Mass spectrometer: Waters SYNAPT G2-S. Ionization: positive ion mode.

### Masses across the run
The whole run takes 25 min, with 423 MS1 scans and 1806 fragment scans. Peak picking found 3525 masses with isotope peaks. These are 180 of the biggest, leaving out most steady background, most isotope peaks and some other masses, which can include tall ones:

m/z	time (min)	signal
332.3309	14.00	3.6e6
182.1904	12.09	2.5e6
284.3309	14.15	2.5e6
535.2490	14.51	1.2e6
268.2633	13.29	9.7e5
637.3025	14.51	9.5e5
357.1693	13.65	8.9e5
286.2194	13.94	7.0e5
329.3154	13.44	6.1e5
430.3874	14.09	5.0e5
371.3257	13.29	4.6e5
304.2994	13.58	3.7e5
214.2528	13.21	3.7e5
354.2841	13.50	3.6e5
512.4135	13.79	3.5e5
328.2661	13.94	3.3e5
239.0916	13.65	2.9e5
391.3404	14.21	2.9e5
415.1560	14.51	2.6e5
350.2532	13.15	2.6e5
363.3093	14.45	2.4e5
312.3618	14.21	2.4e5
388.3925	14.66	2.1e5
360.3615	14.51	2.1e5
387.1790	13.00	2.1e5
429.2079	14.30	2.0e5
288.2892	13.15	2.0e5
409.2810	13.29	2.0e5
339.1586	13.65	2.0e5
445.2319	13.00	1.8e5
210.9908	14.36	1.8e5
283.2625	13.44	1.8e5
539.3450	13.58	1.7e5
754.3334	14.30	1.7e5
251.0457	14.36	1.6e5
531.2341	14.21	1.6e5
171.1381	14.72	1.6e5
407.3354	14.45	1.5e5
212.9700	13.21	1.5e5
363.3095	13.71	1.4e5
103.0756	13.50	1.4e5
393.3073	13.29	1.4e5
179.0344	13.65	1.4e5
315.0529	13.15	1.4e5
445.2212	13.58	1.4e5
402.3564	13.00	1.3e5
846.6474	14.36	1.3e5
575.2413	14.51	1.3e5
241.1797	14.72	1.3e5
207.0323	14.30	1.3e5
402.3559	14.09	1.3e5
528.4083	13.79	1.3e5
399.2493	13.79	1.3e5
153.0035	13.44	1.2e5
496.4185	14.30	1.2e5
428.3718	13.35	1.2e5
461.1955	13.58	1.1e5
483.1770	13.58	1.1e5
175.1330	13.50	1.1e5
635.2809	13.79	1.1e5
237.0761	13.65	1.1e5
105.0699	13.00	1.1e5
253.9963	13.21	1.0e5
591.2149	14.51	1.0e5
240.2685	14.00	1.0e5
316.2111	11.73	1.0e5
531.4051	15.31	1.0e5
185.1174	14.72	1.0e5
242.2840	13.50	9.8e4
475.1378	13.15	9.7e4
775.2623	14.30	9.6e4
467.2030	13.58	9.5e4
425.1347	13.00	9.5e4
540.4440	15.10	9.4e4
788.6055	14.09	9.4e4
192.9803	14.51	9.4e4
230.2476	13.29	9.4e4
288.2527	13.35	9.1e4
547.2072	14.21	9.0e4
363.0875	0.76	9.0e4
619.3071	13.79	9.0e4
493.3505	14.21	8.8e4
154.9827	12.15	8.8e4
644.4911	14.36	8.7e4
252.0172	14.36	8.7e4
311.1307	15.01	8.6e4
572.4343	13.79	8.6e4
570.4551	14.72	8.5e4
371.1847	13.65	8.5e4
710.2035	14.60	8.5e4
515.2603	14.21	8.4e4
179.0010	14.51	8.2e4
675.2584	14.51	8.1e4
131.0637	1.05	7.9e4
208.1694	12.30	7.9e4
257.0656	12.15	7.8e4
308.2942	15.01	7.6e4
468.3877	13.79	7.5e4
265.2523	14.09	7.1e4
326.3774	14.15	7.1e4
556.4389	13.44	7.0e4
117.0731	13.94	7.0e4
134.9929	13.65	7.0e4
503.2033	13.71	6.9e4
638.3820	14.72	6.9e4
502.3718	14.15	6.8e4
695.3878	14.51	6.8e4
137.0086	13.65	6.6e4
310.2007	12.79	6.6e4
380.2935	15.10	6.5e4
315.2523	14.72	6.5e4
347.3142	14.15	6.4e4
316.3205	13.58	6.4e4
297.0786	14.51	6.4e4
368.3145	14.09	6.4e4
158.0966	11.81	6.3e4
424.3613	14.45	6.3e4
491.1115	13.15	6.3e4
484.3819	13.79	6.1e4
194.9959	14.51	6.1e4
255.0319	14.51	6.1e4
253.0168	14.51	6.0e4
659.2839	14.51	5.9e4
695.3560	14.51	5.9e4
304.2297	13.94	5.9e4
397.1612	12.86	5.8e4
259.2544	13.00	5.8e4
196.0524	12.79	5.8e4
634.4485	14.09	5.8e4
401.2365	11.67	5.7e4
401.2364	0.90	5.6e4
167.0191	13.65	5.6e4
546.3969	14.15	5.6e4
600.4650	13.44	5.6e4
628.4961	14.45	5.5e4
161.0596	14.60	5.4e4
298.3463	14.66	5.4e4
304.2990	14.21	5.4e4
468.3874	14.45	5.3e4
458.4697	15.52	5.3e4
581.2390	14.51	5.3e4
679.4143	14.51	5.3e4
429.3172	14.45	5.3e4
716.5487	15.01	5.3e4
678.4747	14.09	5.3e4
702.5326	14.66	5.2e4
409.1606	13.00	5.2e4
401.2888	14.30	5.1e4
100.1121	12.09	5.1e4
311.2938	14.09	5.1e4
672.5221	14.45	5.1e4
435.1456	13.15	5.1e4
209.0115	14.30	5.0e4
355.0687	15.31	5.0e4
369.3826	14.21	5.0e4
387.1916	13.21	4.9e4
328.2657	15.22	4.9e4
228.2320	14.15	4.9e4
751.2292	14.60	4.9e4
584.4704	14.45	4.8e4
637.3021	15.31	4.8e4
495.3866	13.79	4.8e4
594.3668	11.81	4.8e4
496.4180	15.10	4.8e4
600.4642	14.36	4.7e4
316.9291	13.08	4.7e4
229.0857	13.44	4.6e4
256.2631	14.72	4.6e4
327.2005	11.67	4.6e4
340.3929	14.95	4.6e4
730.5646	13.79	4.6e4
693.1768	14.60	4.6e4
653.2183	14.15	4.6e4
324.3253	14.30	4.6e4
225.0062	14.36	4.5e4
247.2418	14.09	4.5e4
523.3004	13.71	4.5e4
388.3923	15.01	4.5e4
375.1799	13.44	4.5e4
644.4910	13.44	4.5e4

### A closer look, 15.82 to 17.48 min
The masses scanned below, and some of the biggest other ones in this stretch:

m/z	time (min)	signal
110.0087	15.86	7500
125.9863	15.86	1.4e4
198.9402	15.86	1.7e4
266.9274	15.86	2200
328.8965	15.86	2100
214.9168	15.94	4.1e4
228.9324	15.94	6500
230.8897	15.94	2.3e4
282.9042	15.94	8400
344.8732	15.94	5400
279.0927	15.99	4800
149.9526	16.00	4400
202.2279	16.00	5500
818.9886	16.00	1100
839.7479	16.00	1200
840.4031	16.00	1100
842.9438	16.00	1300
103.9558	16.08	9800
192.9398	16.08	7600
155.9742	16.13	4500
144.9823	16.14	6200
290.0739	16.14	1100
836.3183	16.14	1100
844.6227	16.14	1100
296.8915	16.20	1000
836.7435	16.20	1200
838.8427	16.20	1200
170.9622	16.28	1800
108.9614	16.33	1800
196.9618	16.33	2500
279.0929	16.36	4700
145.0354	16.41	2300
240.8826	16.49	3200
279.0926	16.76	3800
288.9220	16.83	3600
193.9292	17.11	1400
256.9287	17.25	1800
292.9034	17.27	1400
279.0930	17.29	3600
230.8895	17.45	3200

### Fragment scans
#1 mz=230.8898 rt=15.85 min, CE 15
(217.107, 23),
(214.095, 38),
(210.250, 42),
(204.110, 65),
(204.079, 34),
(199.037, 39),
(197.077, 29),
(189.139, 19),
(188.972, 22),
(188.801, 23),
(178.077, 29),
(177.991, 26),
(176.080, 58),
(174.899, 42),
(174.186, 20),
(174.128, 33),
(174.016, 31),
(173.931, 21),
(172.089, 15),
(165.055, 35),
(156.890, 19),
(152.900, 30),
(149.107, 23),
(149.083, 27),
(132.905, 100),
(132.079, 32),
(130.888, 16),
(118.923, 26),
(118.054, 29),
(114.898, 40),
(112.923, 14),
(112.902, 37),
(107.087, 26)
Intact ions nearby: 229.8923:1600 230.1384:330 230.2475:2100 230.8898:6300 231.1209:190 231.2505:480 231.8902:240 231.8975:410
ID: Losses from the precursor: C2H2O3 to 156.890.

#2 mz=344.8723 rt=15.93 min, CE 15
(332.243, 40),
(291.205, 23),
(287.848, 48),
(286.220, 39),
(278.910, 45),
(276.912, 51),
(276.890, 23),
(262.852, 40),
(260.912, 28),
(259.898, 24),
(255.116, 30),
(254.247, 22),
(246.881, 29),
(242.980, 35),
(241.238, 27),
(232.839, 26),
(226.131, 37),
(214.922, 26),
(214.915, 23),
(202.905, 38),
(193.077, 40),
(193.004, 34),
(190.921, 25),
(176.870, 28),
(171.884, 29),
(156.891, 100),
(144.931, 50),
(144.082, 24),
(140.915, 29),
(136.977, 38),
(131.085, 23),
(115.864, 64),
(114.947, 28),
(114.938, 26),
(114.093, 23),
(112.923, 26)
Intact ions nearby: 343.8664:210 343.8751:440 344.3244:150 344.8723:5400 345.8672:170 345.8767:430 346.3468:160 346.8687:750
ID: Not annotated.

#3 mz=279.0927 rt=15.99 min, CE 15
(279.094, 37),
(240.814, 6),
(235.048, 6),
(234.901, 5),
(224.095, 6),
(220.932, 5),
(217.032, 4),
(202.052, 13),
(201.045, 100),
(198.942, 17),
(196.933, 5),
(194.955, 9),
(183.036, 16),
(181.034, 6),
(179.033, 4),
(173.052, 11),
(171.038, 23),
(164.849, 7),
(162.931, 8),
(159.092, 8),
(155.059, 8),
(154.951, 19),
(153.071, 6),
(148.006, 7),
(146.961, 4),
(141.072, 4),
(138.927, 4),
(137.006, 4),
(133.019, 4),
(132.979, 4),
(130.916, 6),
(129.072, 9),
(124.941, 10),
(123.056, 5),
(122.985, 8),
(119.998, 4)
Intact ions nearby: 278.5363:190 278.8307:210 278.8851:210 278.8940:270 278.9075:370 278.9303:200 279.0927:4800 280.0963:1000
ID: [M+H]+ of C18H15OP; best candidate, uncertain: Triphenylphosphine oxide, O=P(c1ccccc1)(c1ccccc1)c1ccccc1. Class: Benzene and substituted derivatives.
Assigned peaks:
  m/z 201.045 C12H10OP+ loss of C6H6
  m/z 279.094 C18H16OP+ (precursor)
Possible structures for C18H15OP [M+H]+ (probability):
  Triphenylphosphine oxide, O=P(c1ccccc1)(c1ccccc1)c1ccccc1, p=0.62
  not listed, p=0.38

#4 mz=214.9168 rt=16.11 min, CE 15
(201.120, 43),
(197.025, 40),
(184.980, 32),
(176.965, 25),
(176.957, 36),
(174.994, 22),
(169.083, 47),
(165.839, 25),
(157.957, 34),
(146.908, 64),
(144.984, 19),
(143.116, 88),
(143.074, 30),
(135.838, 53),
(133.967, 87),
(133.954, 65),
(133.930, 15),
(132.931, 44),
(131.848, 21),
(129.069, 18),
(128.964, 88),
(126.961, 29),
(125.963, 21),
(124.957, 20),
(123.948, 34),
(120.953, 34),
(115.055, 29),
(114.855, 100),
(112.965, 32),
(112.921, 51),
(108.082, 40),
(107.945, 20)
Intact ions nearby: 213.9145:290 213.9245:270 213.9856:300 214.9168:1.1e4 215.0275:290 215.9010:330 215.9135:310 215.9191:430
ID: Not annotated.

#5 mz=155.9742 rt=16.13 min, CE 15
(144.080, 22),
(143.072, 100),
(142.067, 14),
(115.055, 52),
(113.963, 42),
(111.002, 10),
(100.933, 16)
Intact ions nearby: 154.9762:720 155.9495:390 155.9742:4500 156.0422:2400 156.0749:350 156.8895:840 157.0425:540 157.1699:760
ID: Losses from the precursor: C2H2O to 113.963. The spectrum may be mixed.

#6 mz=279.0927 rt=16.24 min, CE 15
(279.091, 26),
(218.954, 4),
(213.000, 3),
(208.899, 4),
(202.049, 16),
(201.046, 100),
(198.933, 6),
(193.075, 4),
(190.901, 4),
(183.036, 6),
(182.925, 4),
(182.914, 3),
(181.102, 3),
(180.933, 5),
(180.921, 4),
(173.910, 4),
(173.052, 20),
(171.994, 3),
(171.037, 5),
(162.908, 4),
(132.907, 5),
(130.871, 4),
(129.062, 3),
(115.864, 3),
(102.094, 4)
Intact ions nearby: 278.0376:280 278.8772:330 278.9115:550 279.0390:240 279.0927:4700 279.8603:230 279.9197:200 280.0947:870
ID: [M+H]+ of C18H15OP; best candidate, uncertain: Triphenylphosphine oxide, O=P(c1ccccc1)(c1ccccc1)c1ccccc1. Class: Benzene and substituted derivatives.
Assigned peaks:
  m/z 201.046 C12H10OP+ loss of C6H6
  m/z 279.091 C18H16OP+ (precursor)
Possible structures for C18H15OP [M+H]+ (probability):
  Triphenylphosphine oxide, O=P(c1ccccc1)(c1ccccc1)c1ccccc1, p=0.62
  not listed, p=0.38

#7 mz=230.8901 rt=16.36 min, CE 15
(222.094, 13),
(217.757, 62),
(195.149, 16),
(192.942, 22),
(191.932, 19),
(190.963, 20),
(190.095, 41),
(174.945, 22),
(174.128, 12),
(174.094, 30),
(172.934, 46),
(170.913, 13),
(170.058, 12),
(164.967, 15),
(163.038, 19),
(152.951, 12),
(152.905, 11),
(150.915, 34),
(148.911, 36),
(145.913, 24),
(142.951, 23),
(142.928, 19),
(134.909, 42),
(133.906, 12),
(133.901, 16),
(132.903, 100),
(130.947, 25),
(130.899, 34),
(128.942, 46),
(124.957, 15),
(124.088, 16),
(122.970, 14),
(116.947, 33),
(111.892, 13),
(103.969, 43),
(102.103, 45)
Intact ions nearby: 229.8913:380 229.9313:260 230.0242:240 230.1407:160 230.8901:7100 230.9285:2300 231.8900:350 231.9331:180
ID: Not annotated.

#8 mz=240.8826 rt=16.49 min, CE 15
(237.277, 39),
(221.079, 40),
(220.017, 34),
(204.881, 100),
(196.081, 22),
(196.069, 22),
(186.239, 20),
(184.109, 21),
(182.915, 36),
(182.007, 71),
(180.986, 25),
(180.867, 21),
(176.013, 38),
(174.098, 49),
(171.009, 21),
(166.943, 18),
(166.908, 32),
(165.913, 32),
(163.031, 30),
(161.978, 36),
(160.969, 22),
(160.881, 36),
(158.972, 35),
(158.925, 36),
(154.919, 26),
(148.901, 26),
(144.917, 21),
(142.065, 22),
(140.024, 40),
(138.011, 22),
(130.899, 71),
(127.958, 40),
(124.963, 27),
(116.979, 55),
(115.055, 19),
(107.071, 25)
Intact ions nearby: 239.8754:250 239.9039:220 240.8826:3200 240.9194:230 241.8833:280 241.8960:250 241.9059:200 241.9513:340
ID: No annotation.

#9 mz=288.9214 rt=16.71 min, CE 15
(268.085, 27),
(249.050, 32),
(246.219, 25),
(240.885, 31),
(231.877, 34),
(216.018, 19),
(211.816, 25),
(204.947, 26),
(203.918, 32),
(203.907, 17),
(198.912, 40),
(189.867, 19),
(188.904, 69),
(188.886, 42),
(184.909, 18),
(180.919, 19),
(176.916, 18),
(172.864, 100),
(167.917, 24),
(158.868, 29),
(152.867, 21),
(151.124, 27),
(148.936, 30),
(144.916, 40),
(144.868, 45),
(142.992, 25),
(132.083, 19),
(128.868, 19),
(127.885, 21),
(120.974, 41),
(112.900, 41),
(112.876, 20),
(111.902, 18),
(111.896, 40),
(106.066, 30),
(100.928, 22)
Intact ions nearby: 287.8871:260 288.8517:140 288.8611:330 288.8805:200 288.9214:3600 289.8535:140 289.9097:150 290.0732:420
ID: Unassigned.

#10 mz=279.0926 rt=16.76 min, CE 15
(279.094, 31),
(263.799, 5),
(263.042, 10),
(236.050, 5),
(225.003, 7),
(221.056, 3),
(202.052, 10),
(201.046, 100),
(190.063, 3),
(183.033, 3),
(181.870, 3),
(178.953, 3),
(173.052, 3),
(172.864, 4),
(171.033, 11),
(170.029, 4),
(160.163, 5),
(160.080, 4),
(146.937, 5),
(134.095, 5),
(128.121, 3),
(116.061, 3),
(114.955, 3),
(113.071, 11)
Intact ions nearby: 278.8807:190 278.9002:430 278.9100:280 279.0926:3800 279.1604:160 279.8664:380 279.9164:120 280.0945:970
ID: [M+H]+ of C18H15OP; best candidate, uncertain: Triphenylphosphine oxide, O=P(c1ccccc1)(c1ccccc1)c1ccccc1. Class: Benzene and substituted derivatives.
Assigned peaks:
  m/z 201.046 C12H10OP+ loss of C6H6
  m/z 279.094 C18H16OP+ (precursor)
Possible structures for C18H15OP [M+H]+ (probability):
  Triphenylphosphine oxide, O=P(c1ccccc1)(c1ccccc1)c1ccccc1, p=0.62
  not listed, p=0.38

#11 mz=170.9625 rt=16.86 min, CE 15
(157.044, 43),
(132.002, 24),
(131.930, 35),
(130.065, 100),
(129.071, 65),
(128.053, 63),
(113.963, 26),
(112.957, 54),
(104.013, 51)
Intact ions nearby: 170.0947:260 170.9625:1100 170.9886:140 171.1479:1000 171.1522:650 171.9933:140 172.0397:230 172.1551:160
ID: Not annotated. The spectrum may be mixed.

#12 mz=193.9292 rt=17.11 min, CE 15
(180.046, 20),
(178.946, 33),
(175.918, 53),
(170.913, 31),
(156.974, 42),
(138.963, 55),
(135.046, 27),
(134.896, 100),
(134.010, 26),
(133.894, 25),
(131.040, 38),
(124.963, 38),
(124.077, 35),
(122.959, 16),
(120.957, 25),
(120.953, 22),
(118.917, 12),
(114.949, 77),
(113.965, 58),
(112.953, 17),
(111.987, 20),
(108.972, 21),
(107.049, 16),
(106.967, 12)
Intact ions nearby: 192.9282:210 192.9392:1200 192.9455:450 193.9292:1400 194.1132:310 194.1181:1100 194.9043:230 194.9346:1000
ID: Losses from the precursor: HPO3 to 113.965. The spectrum may be mixed.

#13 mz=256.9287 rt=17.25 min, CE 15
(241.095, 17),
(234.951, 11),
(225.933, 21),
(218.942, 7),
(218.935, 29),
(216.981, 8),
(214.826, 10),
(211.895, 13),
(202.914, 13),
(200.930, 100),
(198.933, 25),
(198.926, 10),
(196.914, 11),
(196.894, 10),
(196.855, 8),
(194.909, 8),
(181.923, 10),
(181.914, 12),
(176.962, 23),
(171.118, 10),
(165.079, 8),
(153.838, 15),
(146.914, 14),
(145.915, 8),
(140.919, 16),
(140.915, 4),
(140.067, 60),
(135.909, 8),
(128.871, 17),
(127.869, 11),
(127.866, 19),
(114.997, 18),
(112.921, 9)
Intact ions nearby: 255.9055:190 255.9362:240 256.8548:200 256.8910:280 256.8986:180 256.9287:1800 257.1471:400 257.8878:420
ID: No confident match or formula. The spectrum may be mixed.

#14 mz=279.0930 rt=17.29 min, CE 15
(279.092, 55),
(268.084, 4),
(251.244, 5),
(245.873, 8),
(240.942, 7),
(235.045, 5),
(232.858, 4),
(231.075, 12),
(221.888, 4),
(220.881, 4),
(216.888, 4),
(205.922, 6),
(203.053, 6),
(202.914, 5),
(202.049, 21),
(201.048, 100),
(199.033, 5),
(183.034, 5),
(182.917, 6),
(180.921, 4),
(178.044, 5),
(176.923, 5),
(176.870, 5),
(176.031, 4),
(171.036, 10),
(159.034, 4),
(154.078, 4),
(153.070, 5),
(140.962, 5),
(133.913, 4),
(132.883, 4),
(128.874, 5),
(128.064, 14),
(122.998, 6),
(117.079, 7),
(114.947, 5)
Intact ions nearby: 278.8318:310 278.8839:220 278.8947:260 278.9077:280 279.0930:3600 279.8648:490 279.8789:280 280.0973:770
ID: [M+H]+ of C18H15OP; best candidate, uncertain: Triphenylphosphine oxide, O=P(c1ccccc1)(c1ccccc1)c1ccccc1. Class: Benzene and substituted derivatives.
Assigned peaks:
  m/z 122.998 C6H4OP+ loss of C12H12
  m/z 201.048 C12H10OP+ loss of C6H6
  m/z 279.092 C18H16OP+ (precursor)
Possible structures for C18H15OP [M+H]+ (probability):
  Triphenylphosphine oxide, O=P(c1ccccc1)(c1ccccc1)c1ccccc1, p=0.62
  not listed, p=0.38

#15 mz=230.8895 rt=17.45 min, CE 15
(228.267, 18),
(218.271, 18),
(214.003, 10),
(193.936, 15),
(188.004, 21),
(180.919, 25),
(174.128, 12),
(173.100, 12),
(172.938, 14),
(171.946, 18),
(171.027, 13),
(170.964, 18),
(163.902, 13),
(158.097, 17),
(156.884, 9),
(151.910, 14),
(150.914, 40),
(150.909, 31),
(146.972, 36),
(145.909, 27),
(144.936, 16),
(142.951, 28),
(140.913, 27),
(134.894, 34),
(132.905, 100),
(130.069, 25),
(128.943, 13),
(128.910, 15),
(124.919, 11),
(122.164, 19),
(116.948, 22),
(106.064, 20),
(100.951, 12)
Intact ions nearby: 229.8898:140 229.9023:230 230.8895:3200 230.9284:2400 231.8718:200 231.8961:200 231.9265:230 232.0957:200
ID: Not annotated. The spectrum may be mixed.

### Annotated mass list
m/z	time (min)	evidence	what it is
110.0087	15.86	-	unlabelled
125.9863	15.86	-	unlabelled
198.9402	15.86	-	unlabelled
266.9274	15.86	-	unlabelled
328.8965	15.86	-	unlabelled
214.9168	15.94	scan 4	unlabelled
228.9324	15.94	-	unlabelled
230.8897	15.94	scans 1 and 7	unlabelled
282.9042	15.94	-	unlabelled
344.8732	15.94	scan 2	unlabelled
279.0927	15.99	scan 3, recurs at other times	tentatively Triphenylphosphine oxide, C18H15OP [M+H]+, usually a lab contaminant (perhaps background, or a peak's tail)
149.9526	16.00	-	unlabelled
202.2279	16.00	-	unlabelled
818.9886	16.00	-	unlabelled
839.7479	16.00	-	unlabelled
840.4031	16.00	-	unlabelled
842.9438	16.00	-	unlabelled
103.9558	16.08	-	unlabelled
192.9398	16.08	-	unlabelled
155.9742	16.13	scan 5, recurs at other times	unlabelled (perhaps background, or a peak's tail)
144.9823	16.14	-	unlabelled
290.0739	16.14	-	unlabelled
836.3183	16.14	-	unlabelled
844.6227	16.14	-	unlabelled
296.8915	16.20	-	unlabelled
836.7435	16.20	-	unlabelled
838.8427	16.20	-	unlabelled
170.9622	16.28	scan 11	unlabelled
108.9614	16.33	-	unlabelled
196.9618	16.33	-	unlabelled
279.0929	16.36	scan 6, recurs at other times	tentatively Triphenylphosphine oxide, C18H15OP [M+H]+, usually a lab contaminant (perhaps background, or a peak's tail)
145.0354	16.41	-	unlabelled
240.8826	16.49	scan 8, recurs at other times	unlabelled (perhaps background, or a peak's tail)
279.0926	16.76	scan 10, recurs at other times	tentatively Triphenylphosphine oxide, C18H15OP [M+H]+, usually a lab contaminant (perhaps background, or a peak's tail)
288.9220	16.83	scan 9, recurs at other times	unlabelled (perhaps background, or a peak's tail)
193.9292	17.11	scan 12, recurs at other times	unlabelled (perhaps background, or a peak's tail)
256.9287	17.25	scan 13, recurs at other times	unlabelled (perhaps background, or a peak's tail)
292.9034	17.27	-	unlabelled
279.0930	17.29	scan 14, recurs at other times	tentatively Triphenylphosphine oxide, C18H15OP [M+H]+, usually a lab contaminant (perhaps background, or a peak's tail)
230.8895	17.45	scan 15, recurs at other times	unlabelled (perhaps background, or a peak's tail)